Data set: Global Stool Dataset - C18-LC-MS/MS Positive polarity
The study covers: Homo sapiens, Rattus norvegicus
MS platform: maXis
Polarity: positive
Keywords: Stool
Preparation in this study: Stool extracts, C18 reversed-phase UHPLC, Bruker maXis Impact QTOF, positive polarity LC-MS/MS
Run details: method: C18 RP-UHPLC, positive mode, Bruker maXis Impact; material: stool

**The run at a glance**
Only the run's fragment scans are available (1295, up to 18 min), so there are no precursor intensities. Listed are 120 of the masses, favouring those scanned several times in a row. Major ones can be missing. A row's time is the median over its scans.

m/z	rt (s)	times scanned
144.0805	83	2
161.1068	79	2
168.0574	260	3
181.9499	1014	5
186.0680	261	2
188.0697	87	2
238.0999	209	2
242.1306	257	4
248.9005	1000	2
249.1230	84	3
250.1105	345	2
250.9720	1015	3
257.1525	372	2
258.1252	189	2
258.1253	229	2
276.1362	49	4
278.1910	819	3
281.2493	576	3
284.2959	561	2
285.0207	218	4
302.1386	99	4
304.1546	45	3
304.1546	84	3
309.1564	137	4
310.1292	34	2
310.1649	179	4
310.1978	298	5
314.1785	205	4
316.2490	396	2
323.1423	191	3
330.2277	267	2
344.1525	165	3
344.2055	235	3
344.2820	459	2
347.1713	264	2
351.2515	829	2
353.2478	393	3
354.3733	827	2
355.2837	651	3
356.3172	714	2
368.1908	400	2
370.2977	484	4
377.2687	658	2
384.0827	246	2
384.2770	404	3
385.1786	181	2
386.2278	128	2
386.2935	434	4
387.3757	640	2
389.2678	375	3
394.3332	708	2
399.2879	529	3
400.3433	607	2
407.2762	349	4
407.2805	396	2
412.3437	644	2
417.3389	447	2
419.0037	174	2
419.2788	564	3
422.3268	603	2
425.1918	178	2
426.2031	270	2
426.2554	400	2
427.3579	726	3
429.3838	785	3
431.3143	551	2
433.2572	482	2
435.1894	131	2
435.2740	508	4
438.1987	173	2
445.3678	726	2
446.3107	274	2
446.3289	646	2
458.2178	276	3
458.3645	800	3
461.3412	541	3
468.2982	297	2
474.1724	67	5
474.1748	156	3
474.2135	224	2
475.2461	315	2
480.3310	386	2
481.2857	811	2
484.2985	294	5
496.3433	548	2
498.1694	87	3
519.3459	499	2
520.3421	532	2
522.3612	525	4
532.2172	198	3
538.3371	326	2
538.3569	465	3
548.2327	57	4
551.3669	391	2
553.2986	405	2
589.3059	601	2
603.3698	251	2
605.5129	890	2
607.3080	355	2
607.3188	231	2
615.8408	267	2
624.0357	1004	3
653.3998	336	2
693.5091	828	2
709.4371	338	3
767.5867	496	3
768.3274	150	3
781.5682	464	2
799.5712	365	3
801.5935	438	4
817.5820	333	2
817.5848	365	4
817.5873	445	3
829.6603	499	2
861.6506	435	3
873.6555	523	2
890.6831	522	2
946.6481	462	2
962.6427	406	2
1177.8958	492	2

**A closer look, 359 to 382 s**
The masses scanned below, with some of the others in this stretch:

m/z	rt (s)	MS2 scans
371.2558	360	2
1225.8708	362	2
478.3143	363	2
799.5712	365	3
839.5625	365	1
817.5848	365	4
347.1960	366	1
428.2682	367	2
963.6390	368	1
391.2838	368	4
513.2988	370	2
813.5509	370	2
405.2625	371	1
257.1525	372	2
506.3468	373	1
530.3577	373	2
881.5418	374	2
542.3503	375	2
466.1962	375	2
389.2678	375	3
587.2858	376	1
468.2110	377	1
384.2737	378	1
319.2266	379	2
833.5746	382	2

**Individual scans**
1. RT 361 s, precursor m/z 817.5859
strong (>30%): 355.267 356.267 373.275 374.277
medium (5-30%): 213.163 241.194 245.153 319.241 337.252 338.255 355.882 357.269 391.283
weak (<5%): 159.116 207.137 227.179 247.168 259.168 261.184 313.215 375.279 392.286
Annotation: Ion formula C48H81O10+; adduct and structure open.
Peak assignments:
- m/z 391.283 C24H39O4+
- m/z 373.275 C24H37O3+
- m/z 355.267 C24H35O2+
- m/z 337.252 C24H33O+
- m/z 319.241 C24H31+
- m/z 245.153 C16H21O2+
- m/z 241.194 C18H25+
- m/z 213.163 C16H21+

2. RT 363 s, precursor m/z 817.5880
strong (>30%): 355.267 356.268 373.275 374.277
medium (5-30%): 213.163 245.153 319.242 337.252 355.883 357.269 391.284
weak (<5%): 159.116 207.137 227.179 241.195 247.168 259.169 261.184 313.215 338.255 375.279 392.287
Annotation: Ion formula C48H81O10+; adduct and structure open.
Peak assignments:
- m/z 391.284 C24H39O4+
- m/z 373.275 C24H37O3+
- m/z 355.267 C24H35O2+
- m/z 337.252 C24H33O+
- m/z 319.242 C24H31+
- m/z 245.153 C16H21O2+
- m/z 241.195 C18H25+
- m/z 213.163 C16H21+

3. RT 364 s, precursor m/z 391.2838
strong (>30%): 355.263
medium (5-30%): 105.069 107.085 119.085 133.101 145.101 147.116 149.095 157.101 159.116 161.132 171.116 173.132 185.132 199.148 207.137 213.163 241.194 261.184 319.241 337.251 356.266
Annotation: [M+H-H2O]+ of C24H40O5; probably cholic acid, CC(CCC(=O)O)C1CCC2C3C(O)CC4CC(O)CCC4(C)C3CC(O)C12C or a near isomer. Class: Steroids and steroid derivatives.
Ranked candidates:
- cholic acid, CC(CCC(=O)O)C1CCC2C3C(O)CC4CC(O)CCC4(C)C3CC(O)C12C as [M+H-H2O]+ 0.35
- CC(CCC(=O)O)C1CCC2C3CCC4CC(O)CCC4(C)C34OC4CC12C as [M+H]+ 0.04
- 3beta-Hydroxy-11-oxo-5beta-cholan-24-oic Acid, CC(CCC(=O)O)C1CCC2C3CCC4CC(O)CCC4(C)C3C(=O)CC12C as [M+H]+ 0.04
- CC(CCC(=O)O)C1CCC2C3C(O)CC4CC(O)CCC4(C)C3C(O)CC12C as [M+H-H2O]+ 0.04
- 3alpha,12alpha,15alpha-Trihydroxy-5beta-cholan-24-oic Acid, CC(CCC(=O)O)C1CC(O)C2C3CCC4CC(O)CCC4(C)C3CC(O)C12C as [M+H-H2O]+ 0.04
- not listed 0.49
Peak assignments:
- m/z 355.263 C24H35O2+
- m/z 337.251 C24H33O+
- m/z 319.241 C24H31+
- m/z 261.184 C17H25O2+
- m/z 241.194 C18H25+
- m/z 213.163 C16H21+
- m/z 207.137 C13H19O2+
- m/z 199.148 C15H19+
- m/z 185.132 C14H17+
- m/z 173.132 C13H17+
- m/z 171.116 C13H15+
- m/z 161.132 C12H17+
- m/z 159.116 C12H15+
- m/z 157.101 C12H13+
- m/z 149.095 C10H13O+
- m/z 147.116 C11H15+
- m/z 145.101 C11H13+
- m/z 133.101 C10H13+
- m/z 119.085 C9H11+
- m/z 107.085 C8H11+
- m/z 105.069 C8H9+

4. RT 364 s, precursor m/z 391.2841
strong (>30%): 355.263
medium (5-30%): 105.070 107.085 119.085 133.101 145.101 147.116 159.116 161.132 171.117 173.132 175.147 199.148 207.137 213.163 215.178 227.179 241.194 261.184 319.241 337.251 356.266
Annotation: [M+H-H2O]+ of C24H40O5; probably cholic acid, CC(CCC(=O)O)C1CCC2C3C(O)CC4CC(O)CCC4(C)C3CC(O)C12C or a near isomer. Class: Steroids and steroid derivatives.
Ranked candidates:
- cholic acid, CC(CCC(=O)O)C1CCC2C3C(O)CC4CC(O)CCC4(C)C3CC(O)C12C as [M+H-H2O]+ 0.35
- CC(CCC(=O)O)C1CCC2C3CCC4CC(O)CCC4(C)C34OC4CC12C as [M+H]+ 0.04
- 3beta-Hydroxy-11-oxo-5beta-cholan-24-oic Acid, CC(CCC(=O)O)C1CCC2C3CCC4CC(O)CCC4(C)C3C(=O)CC12C as [M+H]+ 0.04
- CC(CCC(=O)O)C1CCC2C3C(O)CC4CC(O)CCC4(C)C3C(O)CC12C as [M+H-H2O]+ 0.04
- 3alpha,12alpha,15alpha-Trihydroxy-5beta-cholan-24-oic Acid, CC(CCC(=O)O)C1CC(O)C2C3CCC4CC(O)CCC4(C)C3CC(O)C12C as [M+H-H2O]+ 0.04
- not listed 0.49
Peak assignments:
- m/z 355.263 C24H35O2+
- m/z 337.251 C24H33O+
- m/z 319.241 C24H31+
- m/z 261.184 C17H25O2+
- m/z 241.194 C18H25+
- m/z 227.179 C17H23+
- m/z 215.178 C16H23+
- m/z 213.163 C16H21+
- m/z 207.137 C13H19O2+
- m/z 199.148 C15H19+
- m/z 175.147 C13H19+
- m/z 173.132 C13H17+
- m/z 171.117 C13H15+
- m/z 161.132 C12H17+
- m/z 159.116 C12H15+
- m/z 147.116 C11H15+
- m/z 145.101 C11H13+
- m/z 133.101 C10H13+
- m/z 119.085 C9H11+
- m/z 107.085 C8H11+
- m/z 105.070 C8H9+

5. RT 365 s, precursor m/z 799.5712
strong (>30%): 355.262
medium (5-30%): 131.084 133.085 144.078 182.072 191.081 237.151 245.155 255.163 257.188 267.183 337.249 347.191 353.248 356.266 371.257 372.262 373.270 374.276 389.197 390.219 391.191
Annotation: Tentative composition C48H79O9+. This ion alone may not settle the call.
Peak assignments:
- m/z 391.191 C25H27O4+
- m/z 389.197 C22H29O6+
- m/z 373.270 C24H37O3+
- m/z 371.257 C24H35O3+
- m/z 355.262 C24H35O2+
- m/z 353.248 C24H33O2+
- m/z 337.249 C24H33O+
- m/z 267.183 C12H27O6+
- m/z 257.188 C18H25O+
- m/z 245.155 C16H21O2+
- m/z 131.084 C10H11+

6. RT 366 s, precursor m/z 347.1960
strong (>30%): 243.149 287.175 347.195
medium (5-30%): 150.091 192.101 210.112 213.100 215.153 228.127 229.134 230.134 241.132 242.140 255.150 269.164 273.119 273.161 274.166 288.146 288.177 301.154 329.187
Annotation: C19H27N2O4+; most likely C19H26N2O4 as [M+H]+. No structure assigned.
Peak assignments:
- m/z 347.195 C19H27N2O4+ (precursor)
- m/z 329.187 C19H25N2O3+
- m/z 301.154 C17H21N2O3+
- m/z 287.175 C17H23N2O2+
- m/z 273.161 C16H21N2O2+
- m/z 269.164 C17H21N2O+
- m/z 255.150 C16H19N2O+
- m/z 243.149 C15H19N2O+
- m/z 242.140 C12H20NO4+
- m/z 241.132 C15H17N2O+
- m/z 229.134 C14H17N2O+
- m/z 215.153 C14H19N2+
- m/z 210.112 C11H16NO3+
- m/z 192.101 C11H14NO2+
- m/z 150.091 C9H12NO+

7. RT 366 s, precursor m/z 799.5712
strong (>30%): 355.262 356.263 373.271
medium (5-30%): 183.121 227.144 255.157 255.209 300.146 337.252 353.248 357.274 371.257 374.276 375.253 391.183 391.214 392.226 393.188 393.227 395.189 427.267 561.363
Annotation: Tentative composition C48H79O9+. This ion alone may not settle the call.
Peak assignments:
- m/z 395.189 C24H27O5+
- m/z 393.227 C22H33O6+
- m/z 391.214 C22H31O6+
- m/z 375.253 C23H35O4+
- m/z 373.271 C24H37O3+
- m/z 371.257 C24H35O3+
- m/z 355.262 C24H35O2+
- m/z 353.248 C24H33O2+
- m/z 337.252 C24H33O+
- m/z 255.209 C19H27+
- m/z 255.157 C14H23O4+
- m/z 227.144 C16H19O+

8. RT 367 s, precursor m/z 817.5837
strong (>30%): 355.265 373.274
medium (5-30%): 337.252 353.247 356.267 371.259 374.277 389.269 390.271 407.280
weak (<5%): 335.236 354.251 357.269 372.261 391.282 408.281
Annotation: Comes out with scan 3, and the two masses fit one molecule, C24H40O5, as [M+H-H2O]+ there and [2M+H]+ here. That would make the ion C48H81O10+.
Peak assignments:
- m/z 407.280 C24H39O5+
- m/z 389.269 C24H37O4+
- m/z 373.274 C24H37O3+
- m/z 371.259 C24H35O3+
- m/z 355.265 C24H35O2+
- m/z 353.247 C24H33O2+
- m/z 337.252 C24H33O+

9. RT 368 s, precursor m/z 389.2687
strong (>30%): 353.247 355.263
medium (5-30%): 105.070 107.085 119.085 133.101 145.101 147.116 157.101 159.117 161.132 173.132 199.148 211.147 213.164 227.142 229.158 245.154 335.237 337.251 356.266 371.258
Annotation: Ion formula C24H37O4+; adduct and structure open. Class: Steroids and steroid derivatives.
Peak assignments:
- m/z 371.258 C24H35O3+
- m/z 353.247 C24H33O2+
- m/z 335.237 C24H31O+
- m/z 245.154 C16H21O2+
- m/z 229.158 C16H21O+
- m/z 227.142 C16H19O+
- m/z 213.164 C16H21+
- m/z 211.147 C16H19+
- m/z 199.148 C15H19+
- m/z 173.132 C13H17+
- m/z 161.132 C12H17+
- m/z 159.117 C12H15+
- m/z 157.101 C12H13+
- m/z 147.116 C11H15+
- m/z 145.101 C11H13+
- m/z 133.101 C10H13+
- m/z 119.085 C9H11+
- m/z 107.085 C8H11+
- m/z 105.070 C8H9+

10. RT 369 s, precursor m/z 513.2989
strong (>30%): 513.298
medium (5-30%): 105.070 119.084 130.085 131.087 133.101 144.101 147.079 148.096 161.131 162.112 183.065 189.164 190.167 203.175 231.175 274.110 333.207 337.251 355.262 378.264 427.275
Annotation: Tentative composition C26H45N2O6S+.
Ranked candidates for C26H44N2O6S [M+H]+:
- CCCCCCCC=CC=CC=CC(CC(=O)OC(CC(=O)[O-])C[N+](C)(C)C)SCC(N)C(=O)O (in silico) 0.15
- not listed 0.85
Peak assignments:
- m/z 513.298 C26H45N2O6S+ (precursor)
- m/z 231.175 C16H23O+
- m/z 203.175 C10H23N2O2+
- m/z 189.164 C14H21+
- m/z 183.065 C9H11O4+
- m/z 162.112 C7H16NO3+
- m/z 161.131 C12H17+
- m/z 148.096 C6H14NO3+
- m/z 147.079 C10H11O+
- m/z 144.101 C7H14NO2+
- m/z 133.101 C10H13+
- m/z 130.085 C6H12NO2+
- m/z 119.084 C9H11+
- m/z 105.070 C8H9+

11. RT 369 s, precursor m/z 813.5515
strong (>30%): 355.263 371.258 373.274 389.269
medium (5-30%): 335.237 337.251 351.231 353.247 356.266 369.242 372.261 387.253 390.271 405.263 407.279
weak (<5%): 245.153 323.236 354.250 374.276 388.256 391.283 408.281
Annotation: Tentative composition C48H77O10+.
Peak assignments:
- m/z 407.279 C24H39O5+
- m/z 405.263 C24H37O5+
- m/z 391.283 C24H39O4+
- m/z 389.269 C24H37O4+
- m/z 387.253 C24H35O4+
- m/z 373.274 C24H37O3+
- m/z 371.258 C24H35O3+
- m/z 369.242 C24H33O3+
- m/z 355.263 C24H35O2+
- m/z 353.247 C24H33O2+
- m/z 351.231 C24H31O2+
- m/z 337.251 C24H33O+
- m/z 335.237 C24H31O+

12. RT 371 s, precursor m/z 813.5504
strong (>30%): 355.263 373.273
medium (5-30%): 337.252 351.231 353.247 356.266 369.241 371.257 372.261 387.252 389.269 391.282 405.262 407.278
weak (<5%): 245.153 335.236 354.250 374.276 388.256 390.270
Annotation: Tentative composition C48H77O10+.
Peak assignments:
- m/z 391.282 C24H39O4+
- m/z 389.269 C24H37O4+
- m/z 387.252 C24H35O4+
- m/z 373.273 C24H37O3+
- m/z 371.257 C24H35O3+
- m/z 369.241 C24H33O3+
- m/z 355.263 C24H35O2+
- m/z 353.247 C24H33O2+
- m/z 351.231 C24H31O2+
- m/z 337.252 C24H33O+

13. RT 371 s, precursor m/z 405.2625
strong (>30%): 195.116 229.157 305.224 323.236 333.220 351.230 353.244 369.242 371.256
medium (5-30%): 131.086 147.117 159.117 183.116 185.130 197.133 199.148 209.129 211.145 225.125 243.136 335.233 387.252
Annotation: [M+H]+ of C24H36O5; probably 3a-7,12-diketo-cholanic-acid, CC(CCC(=O)O)C1CCC2C3C(=O)CC4CC(O)CCC4(C)C3CC(=O)C12C or a near isomer. Class: Steroids and steroid derivatives.
Ranked candidates for C24H36O5 [M+H]+:
- 3a-7,12-diketo-cholanic-acid, CC(CCC(=O)O)C1CCC2C3C(=O)CC4CC(O)CCC4(C)C3CC(=O)C12C 0.43
- CC(CCC(=O)O)C1CC(=O)C2=C3CCC4CC(O)CCC4(C)C3CC(O)C21C 0.05
- CC12CCC(O)CC1CC(=O)C1(C)C2CC(=O)C2(C)C(CCCC(=O)O)CCC21 0.05
- 3alpha-Hydroxy-11,12-dioxo-5beta-cholan-24-oic Acid, CC(CCC(=O)O)C1CCC2C3CCC4CC(O)CCC4(C)C3C(=O)C(=O)C12C 0.04
- 2beta,3beta-Dihydroxy-6-oxo-5alpha-chol-7-en-24-oic acid, CC(CCC(=O)O)C1CCC2C3=CC(=O)C4CC(O)C(O)CC4(C)C3CCC21C 0.03
- not listed 0.40
Peak assignments:
- m/z 387.252 C24H35O4+
- m/z 369.242 C24H33O3+
- m/z 351.230 C24H31O2+
- m/z 333.220 C24H29O+
- m/z 323.236 C23H31O+
- m/z 305.224 C23H29+
- m/z 243.136 C16H19O2+
- m/z 229.157 C16H21O+
- m/z 199.148 C15H19+
- m/z 197.133 C15H17+
- m/z 195.116 C15H15+
- m/z 183.116 C14H15+
- m/z 159.117 C12H15+
- m/z 147.117 C11H15+
- m/z 131.086 C10H11+

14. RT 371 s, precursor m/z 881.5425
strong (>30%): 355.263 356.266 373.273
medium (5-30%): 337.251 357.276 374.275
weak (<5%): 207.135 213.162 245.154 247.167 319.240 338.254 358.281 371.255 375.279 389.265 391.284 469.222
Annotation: Tentative composition C49H78NaO12+. This ion alone may not settle the call.

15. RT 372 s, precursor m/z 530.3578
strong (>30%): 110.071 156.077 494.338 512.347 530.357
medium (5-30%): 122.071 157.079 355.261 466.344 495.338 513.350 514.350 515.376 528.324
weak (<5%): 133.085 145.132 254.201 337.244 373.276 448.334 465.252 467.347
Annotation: [M+H]+ of C30H47N3O5; probably His-CDCA, CC(CCC(=O)NC(Cc1cnc[nH]1)C(=O)O)C1CCC2C3C(O)CC4CC(O)CCC4(C)C3CCC12C or a near isomer. Class: Steroids and steroid derivatives.
Peak assignments:
- m/z 530.357 C30H48N3O5+ (precursor)
- m/z 512.347 C30H46N3O4+
- m/z 494.338 C30H44N3O3+
- m/z 466.344 C29H44N3O2+
- m/z 448.334 C29H42N3O+
- m/z 156.077 C6H10N3O2+
- m/z 122.071 C6H8N3+
- m/z 110.071 C5H8N3+

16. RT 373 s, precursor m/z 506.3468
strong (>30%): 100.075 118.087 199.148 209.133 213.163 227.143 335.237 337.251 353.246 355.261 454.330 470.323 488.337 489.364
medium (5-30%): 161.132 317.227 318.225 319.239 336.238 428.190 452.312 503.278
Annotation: Tentative composition C29H48NO6+. Class: Steroids and steroid derivatives.
Peak assignments:
- m/z 488.337 C29H46NO5+
- m/z 470.323 C29H44NO4+
- m/z 452.312 C29H42NO3+
- m/z 355.261 C24H35O2+
- m/z 318.225 C16H32NO5+
- m/z 227.143 C16H19O+
- m/z 213.163 C16H21+
- m/z 209.133 C16H17+
- m/z 199.148 C15H19+
- m/z 161.132 C12H17+
- m/z 118.087 C5H12NO2+
- m/z 100.075 C5H10NO+

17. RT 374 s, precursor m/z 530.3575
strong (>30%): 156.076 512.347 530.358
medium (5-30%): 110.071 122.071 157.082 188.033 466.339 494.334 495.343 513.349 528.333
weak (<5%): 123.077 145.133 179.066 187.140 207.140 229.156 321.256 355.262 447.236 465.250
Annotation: [M+H]+ of C30H47N3O5; probably His-DCA, CC(CCC(=O)NC(Cc1cnc[nH]1)C(=O)O)C1CCC2C3CCC4CC(O)CCC4(C)C3CC(O)C12C or a near isomer. Class: Steroids and steroid derivatives.
Peak assignments:
- m/z 530.358 C30H48N3O5+ (precursor)
- m/z 512.347 C30H46N3O4+
- m/z 494.334 C30H44N3O3+
- m/z 466.339 C29H44N3O2+
- m/z 188.033 C10H6NO3+
- m/z 179.066 C5H11N2O5+
- m/z 156.076 C6H10N3O2+
- m/z 145.133 C7H17N2O+
- m/z 123.077 C3H11N2O3+
- m/z 122.071 C6H8N3+
- m/z 110.071 C5H8N3+

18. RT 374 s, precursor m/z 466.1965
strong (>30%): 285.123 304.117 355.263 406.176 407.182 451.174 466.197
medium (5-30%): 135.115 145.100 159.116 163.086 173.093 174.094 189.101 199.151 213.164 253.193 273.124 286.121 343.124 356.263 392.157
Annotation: Tentative composition C25H28N3O6+. This scan alone may not settle the call.
Ranked candidates for C25H27N3O6 [M+H]+:
- Uroerythrin, C=CC1=C(C)C(=O)N=C1C=c1[nH]c(=Cc2[nH]c(O)c(C)c2CCC(=O)O)c(CCC(=O)O)c1C 0.15
- C=CC1=C(C)C(C=c2[nH]c(=Cc3[nH]c(O)c(C)c3CCC(=O)O)c(CCC(=O)O)c2C)=NC1=O 0.05
- C=CC1=C(C)C(=O)NC1=Cc1[nH]c(C=C2NC(=O)C(C)=C2CCC(=O)O)c(CCC(=O)O)c1C 0.04
- C=CC1=C(C)C(=Cc2[nH]c(C=C3NC(=O)C(C)=C3CCC(=O)O)c(CCC(=O)O)c2C)NC1=O 0.04
- not listed 0.72
Peak assignments:
- m/z 466.197 C25H28N3O6+ (precursor)
- m/z 406.176 C23H24N3O4+
- m/z 392.157 C22H22N3O4+
- m/z 304.117 C16H18NO5+
- m/z 285.123 C16H17N2O3+
- m/z 273.124 C15H17N2O3+
- m/z 213.164 C16H21+
- m/z 189.101 C11H13N2O+
- m/z 173.093 C7H13N2O3+
- m/z 163.086 C9H11N2O+
- m/z 159.116 C12H15+
- m/z 145.100 C11H13+
- m/z 135.115 C10H15+

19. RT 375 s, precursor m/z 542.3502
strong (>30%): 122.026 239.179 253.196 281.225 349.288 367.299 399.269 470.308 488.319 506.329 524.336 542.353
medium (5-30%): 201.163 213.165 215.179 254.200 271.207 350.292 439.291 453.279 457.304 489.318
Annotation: C29H52NO6S+; most likely C29H51NO6S as [M+H]+. No structure assigned. Class: Steroids and steroid derivatives.
Peak assignments:
- m/z 542.353 C29H52NO6S+ (precursor)
- m/z 524.336 C29H50NO5S+
- m/z 506.329 C29H48NO4S+
- m/z 488.319 C29H46NO3S+
- m/z 470.308 C29H44NO2S+
- m/z 453.279 C29H41O2S+
- m/z 281.225 C21H29+
- m/z 239.179 C18H23+
- m/z 215.179 C16H23+
- m/z 201.163 C15H21+
- m/z 122.026 C3H8NO2S+

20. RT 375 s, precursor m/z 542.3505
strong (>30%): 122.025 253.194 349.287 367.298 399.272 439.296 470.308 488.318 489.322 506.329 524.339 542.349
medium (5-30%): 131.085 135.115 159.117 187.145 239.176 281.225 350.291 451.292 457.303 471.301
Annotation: C29H52NO6S+; most likely C29H51NO6S as [M+H]+. No structure assigned. Class: Steroids and steroid derivatives.
Peak assignments:
- m/z 542.349 C29H52NO6S+ (precursor)
- m/z 524.339 C29H50NO5S+
- m/z 506.329 C29H48NO4S+
- m/z 488.318 C29H46NO3S+
- m/z 470.308 C29H44NO2S+
- m/z 457.303 C25H45O5S+
- m/z 367.298 C26H39O+
- m/z 349.287 C26H37+
- m/z 281.225 C21H29+
- m/z 253.194 C19H25+
- m/z 159.117 C12H15+
- m/z 135.115 C10H15+
- m/z 131.085 C10H11+

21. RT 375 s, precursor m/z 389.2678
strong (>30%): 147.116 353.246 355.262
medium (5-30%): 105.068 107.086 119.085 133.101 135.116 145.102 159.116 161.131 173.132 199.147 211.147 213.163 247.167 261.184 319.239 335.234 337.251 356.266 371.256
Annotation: Ion formula C24H37O4+; adduct and structure open.
Peak assignments:
- m/z 371.256 C24H35O3+
- m/z 353.246 C24H33O2+
- m/z 335.234 C24H31O+
- m/z 261.184 C17H25O2+
- m/z 247.167 C16H23O2+
- m/z 213.163 C16H21+
- m/z 211.147 C16H19+
- m/z 199.147 C15H19+
- m/z 173.132 C13H17+
- m/z 161.131 C12H17+
- m/z 159.116 C12H15+
- m/z 147.116 C11H15+
- m/z 145.102 C11H13+
- m/z 135.116 C10H15+
- m/z 133.101 C10H13+
- m/z 119.085 C9H11+
- m/z 107.086 C8H11+
- m/z 105.068 C8H9+

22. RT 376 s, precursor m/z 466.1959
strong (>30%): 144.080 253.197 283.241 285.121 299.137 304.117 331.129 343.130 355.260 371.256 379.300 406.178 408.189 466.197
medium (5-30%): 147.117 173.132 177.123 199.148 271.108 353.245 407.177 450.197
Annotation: Tentative composition C25H28N3O6+. This scan alone may not settle the call.
Ranked candidates for C25H27N3O6 [M+H]+:
- Uroerythrin, C=CC1=C(C)C(=O)N=C1C=c1[nH]c(=Cc2[nH]c(O)c(C)c2CCC(=O)O)c(CCC(=O)O)c1C 0.25
- C=CC1=C(C)C(=O)NC1=Cc1[nH]c(C=C2NC(=O)C(C)=C2CCC(=O)O)c(CCC(=O)O)c1C 0.08
- C=CC1=C(C)C(=Cc2[nH]c(C=C3NC(=O)C(C)=C3CCC(=O)O)c(CCC(=O)O)c2C)NC1=O 0.05
- C=Cc1c(C=c2[nH]c(=CC3=NC(=O)C(C)=C3CCC(=O)O)c(CCC(=O)O)c2C)[nH]c(O)c1C 0.04
- C=CC1=C(C)C(C=c2[nH]c(=Cc3[nH]c(O)c(C)c3CCC(=O)O)c(CCC(=O)O)c2C)=NC1=O 0.03
- not listed 0.55
Peak assignments:
- m/z 466.197 C25H28N3O6+ (precursor)
- m/z 408.189 C23H26N3O4+
- m/z 406.178 C23H24N3O4+
- m/z 304.117 C16H18NO5+
- m/z 271.108 C15H15N2O3+
- m/z 253.197 C19H25+
- m/z 199.148 C15H19+
- m/z 177.123 C7H17N2O3+
- m/z 173.132 C13H17+
- m/z 147.117 C11H15+
- m/z 144.080 C10H10N+

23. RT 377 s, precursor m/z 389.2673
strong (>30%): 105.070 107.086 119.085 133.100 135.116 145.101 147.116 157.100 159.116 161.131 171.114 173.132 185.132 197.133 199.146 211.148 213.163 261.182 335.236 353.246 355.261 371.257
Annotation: Ion formula C24H37O4+; adduct and structure open. Class: Steroids and steroid derivatives.
Ranked candidates for C24H40O6 [M+H-2H2O]+:
- CC(CCC(=O)OO)C1CCC2C3C(O)CC4CC(O)CCC4(C)C3CC(O)C12C 0.11
- 1beta-Hydroxycholic acid, CC(CCC(=O)O)C1CCC2C3C(O)CC4CC(O)CC(O)C4(C)C3CC(O)C12C 0.04
- not listed 0.85
Peak assignments:
- m/z 371.257 C24H35O3+
- m/z 353.246 C24H33O2+
- m/z 335.236 C24H31O+
- m/z 261.182 C17H25O2+
- m/z 213.163 C16H21+
- m/z 211.148 C16H19+
- m/z 199.146 C15H19+
- m/z 197.133 C15H17+
- m/z 185.132 C14H17+
- m/z 173.132 C13H17+
- m/z 161.131 C12H17+
- m/z 159.116 C12H15+
- m/z 157.100 C12H13+
- m/z 147.116 C11H15+
- m/z 145.101 C11H13+
- m/z 135.116 C10H15+
- m/z 133.100 C10H13+
- m/z 119.085 C9H11+
- m/z 107.086 C8H11+
- m/z 105.070 C8H9+

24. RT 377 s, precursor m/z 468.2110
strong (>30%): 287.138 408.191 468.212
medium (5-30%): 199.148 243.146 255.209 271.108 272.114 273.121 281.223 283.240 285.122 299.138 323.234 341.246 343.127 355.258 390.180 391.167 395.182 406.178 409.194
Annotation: Tentative composition C25H30N3O6+. This scan alone may not settle the call.
Peak assignments:
- m/z 468.212 C25H30N3O6+ (precursor)
- m/z 408.191 C23H26N3O4+
- m/z 406.178 C23H24N3O4+
- m/z 395.182 C24H27O5+
- m/z 391.167 C23H23N2O4+
- m/z 390.180 C23H24N3O3+
- m/z 343.127 C18H19N2O5+
- m/z 299.138 C17H19N2O3+
- m/z 287.138 C16H19N2O3+
- m/z 285.122 C16H17N2O3+
- m/z 272.114 C12H18NO6+
- m/z 271.108 C15H15N2O3+
- m/z 199.148 C15H19+

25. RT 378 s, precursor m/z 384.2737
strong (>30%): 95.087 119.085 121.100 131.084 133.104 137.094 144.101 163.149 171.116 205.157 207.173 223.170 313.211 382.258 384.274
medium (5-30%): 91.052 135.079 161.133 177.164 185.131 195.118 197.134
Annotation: Tentative composition C21H38NO5+.
Peak assignments:
- m/z 384.274 C21H38NO5+ (precursor)
- m/z 223.170 C14H23O2+
- m/z 207.173 C14H23O+
- m/z 205.157 C14H21O+
- m/z 197.134 C15H17+
- m/z 195.118 C15H15+
- m/z 185.131 C14H17+
- m/z 177.164 C13H21+
- m/z 171.116 C13H15+
- m/z 163.149 C12H19+
- m/z 161.133 C12H17+
- m/z 144.101 C7H14NO2+
- m/z 135.079 C9H11O+
- m/z 131.084 C10H11+
- m/z 121.100 C9H13+
- m/z 119.085 C9H11+
- m/z 95.087 C7H11+

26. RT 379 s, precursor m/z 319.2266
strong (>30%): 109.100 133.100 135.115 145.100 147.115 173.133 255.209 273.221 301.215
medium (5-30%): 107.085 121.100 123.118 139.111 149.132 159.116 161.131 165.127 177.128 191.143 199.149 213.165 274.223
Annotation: C20H31O3+; most likely C20H30O3 as [M+H]+. No structure assigned. Class: Prenol lipids.
Ranked candidates:
- Isosteviol, CC12CCC3C(CCC4C(C)(C(=O)O)CCCC34C)(CC1=O)C2 as [M+H]+ 0.23
- Steviol, C=C1CC23CCC4C(C)(C(=O)O)CCCC4(C)C2CCC1(O)C3 as [M+H]+ 0.12
- C=C1CCC2C(C)(C(=O)O)CCCC2(C)C1CCC(=CCO)CO as [M+H-H2O]+ 0.08
- not listed 0.57
Peak assignments:
- m/z 301.215 C20H29O2+
- m/z 273.221 C19H29O+
- m/z 255.209 C19H27+
- m/z 213.165 C16H21+
- m/z 199.149 C15H19+
- m/z 191.143 C13H19O+
- m/z 177.128 C12H17O+
- m/z 173.133 C13H17+
- m/z 165.127 C11H17O+
- m/z 161.131 C12H17+
- m/z 159.116 C12H15+
- m/z 149.132 C11H17+
- m/z 147.115 C11H15+
- m/z 145.100 C11H13+
- m/z 139.111 C9H15O+
- m/z 135.115 C10H15+
- m/z 133.100 C10H13+
- m/z 123.118 C9H15+
- m/z 121.100 C9H13+
- m/z 109.100 C8H13+
- m/z 107.085 C8H11+

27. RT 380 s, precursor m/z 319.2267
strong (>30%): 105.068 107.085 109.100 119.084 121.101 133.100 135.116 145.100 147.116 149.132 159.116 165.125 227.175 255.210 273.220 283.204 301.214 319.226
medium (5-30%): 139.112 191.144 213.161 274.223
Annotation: C20H31O3+; most likely C20H30O3 as [M+H]+. No structure assigned. Class: Prenol lipids.
Ranked candidates:
- Isosteviol, CC12CCC3C(CCC4C(C)(C(=O)O)CCCC34C)(CC1=O)C2 as [M+H]+ 0.23
- Steviol, C=C1CC23CCC4C(C)(C(=O)O)CCCC4(C)C2CCC1(O)C3 as [M+H]+ 0.12
- C=C1CCC2C(C)(C(=O)O)CCCC2(C)C1CCC(=CCO)CO as [M+H-H2O]+ 0.08
- not listed 0.57
Peak assignments:
- m/z 319.226 C20H31O3+ (precursor)
- m/z 301.214 C20H29O2+
- m/z 283.204 C20H27O+
- m/z 273.220 C19H29O+
- m/z 255.210 C19H27+
- m/z 191.144 C13H19O+
- m/z 159.116 C12H15+
- m/z 149.132 C11H17+
- m/z 147.116 C11H15+
- m/z 145.100 C11H13+
- m/z 139.112 C9H15O+
- m/z 135.116 C10H15+
- m/z 133.100 C10H13+
- m/z 121.101 C9H13+
- m/z 119.084 C9H11+
- m/z 109.100 C8H13+
- m/z 107.085 C8H11+
- m/z 105.068 C8H9+

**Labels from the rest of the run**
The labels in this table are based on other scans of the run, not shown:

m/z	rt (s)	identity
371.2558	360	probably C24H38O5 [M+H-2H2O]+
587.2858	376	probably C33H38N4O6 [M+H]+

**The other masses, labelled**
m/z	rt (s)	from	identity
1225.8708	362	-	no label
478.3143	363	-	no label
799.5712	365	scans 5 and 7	tentatively C48H79O9+
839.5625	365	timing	probably [2M+Na]+ of the molecule that gives 391.2838 (likely cholic acid or an isomer)
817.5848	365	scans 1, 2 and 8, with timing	probably [2M+H]+ of the molecule that gives 391.2838 (likely cholic acid or an isomer)
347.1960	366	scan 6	probably C19H26N2O4 [M+H]+
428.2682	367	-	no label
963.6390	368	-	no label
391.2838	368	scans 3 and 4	likely cholic acid or an isomer, C24H40O5 [M+H-H2O]+
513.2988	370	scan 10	tentatively C26H45N2O6S+
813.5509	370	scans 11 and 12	tentatively C48H77O10+
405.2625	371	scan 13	likely 3a-7,12-diketo-cholanic-acid or an isomer, C24H36O5 [M+H]+
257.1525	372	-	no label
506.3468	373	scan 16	tentatively C29H48NO6+
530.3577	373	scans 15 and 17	likely His-CDCA or an isomer, C30H47N3O5 [M+H]+
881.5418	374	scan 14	tentatively C49H78NaO12+
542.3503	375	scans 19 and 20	probably C29H51NO6S [M+H]+
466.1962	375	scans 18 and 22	tentatively C25H28N3O6+
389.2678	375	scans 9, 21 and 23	C24H37O4+
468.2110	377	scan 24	tentatively C25H30N3O6+
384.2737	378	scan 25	tentatively C21H38NO5+
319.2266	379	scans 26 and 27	probably C20H30O3 [M+H]+
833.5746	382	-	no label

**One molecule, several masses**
- At 368 s, 3 masses probably come from one molecule, likely cholic acid or an isomer (C24H40O5): 391.2838 [M+H-H2O]+, 817.5848 [2M+H]+ and 839.5625 [2M+Na]+.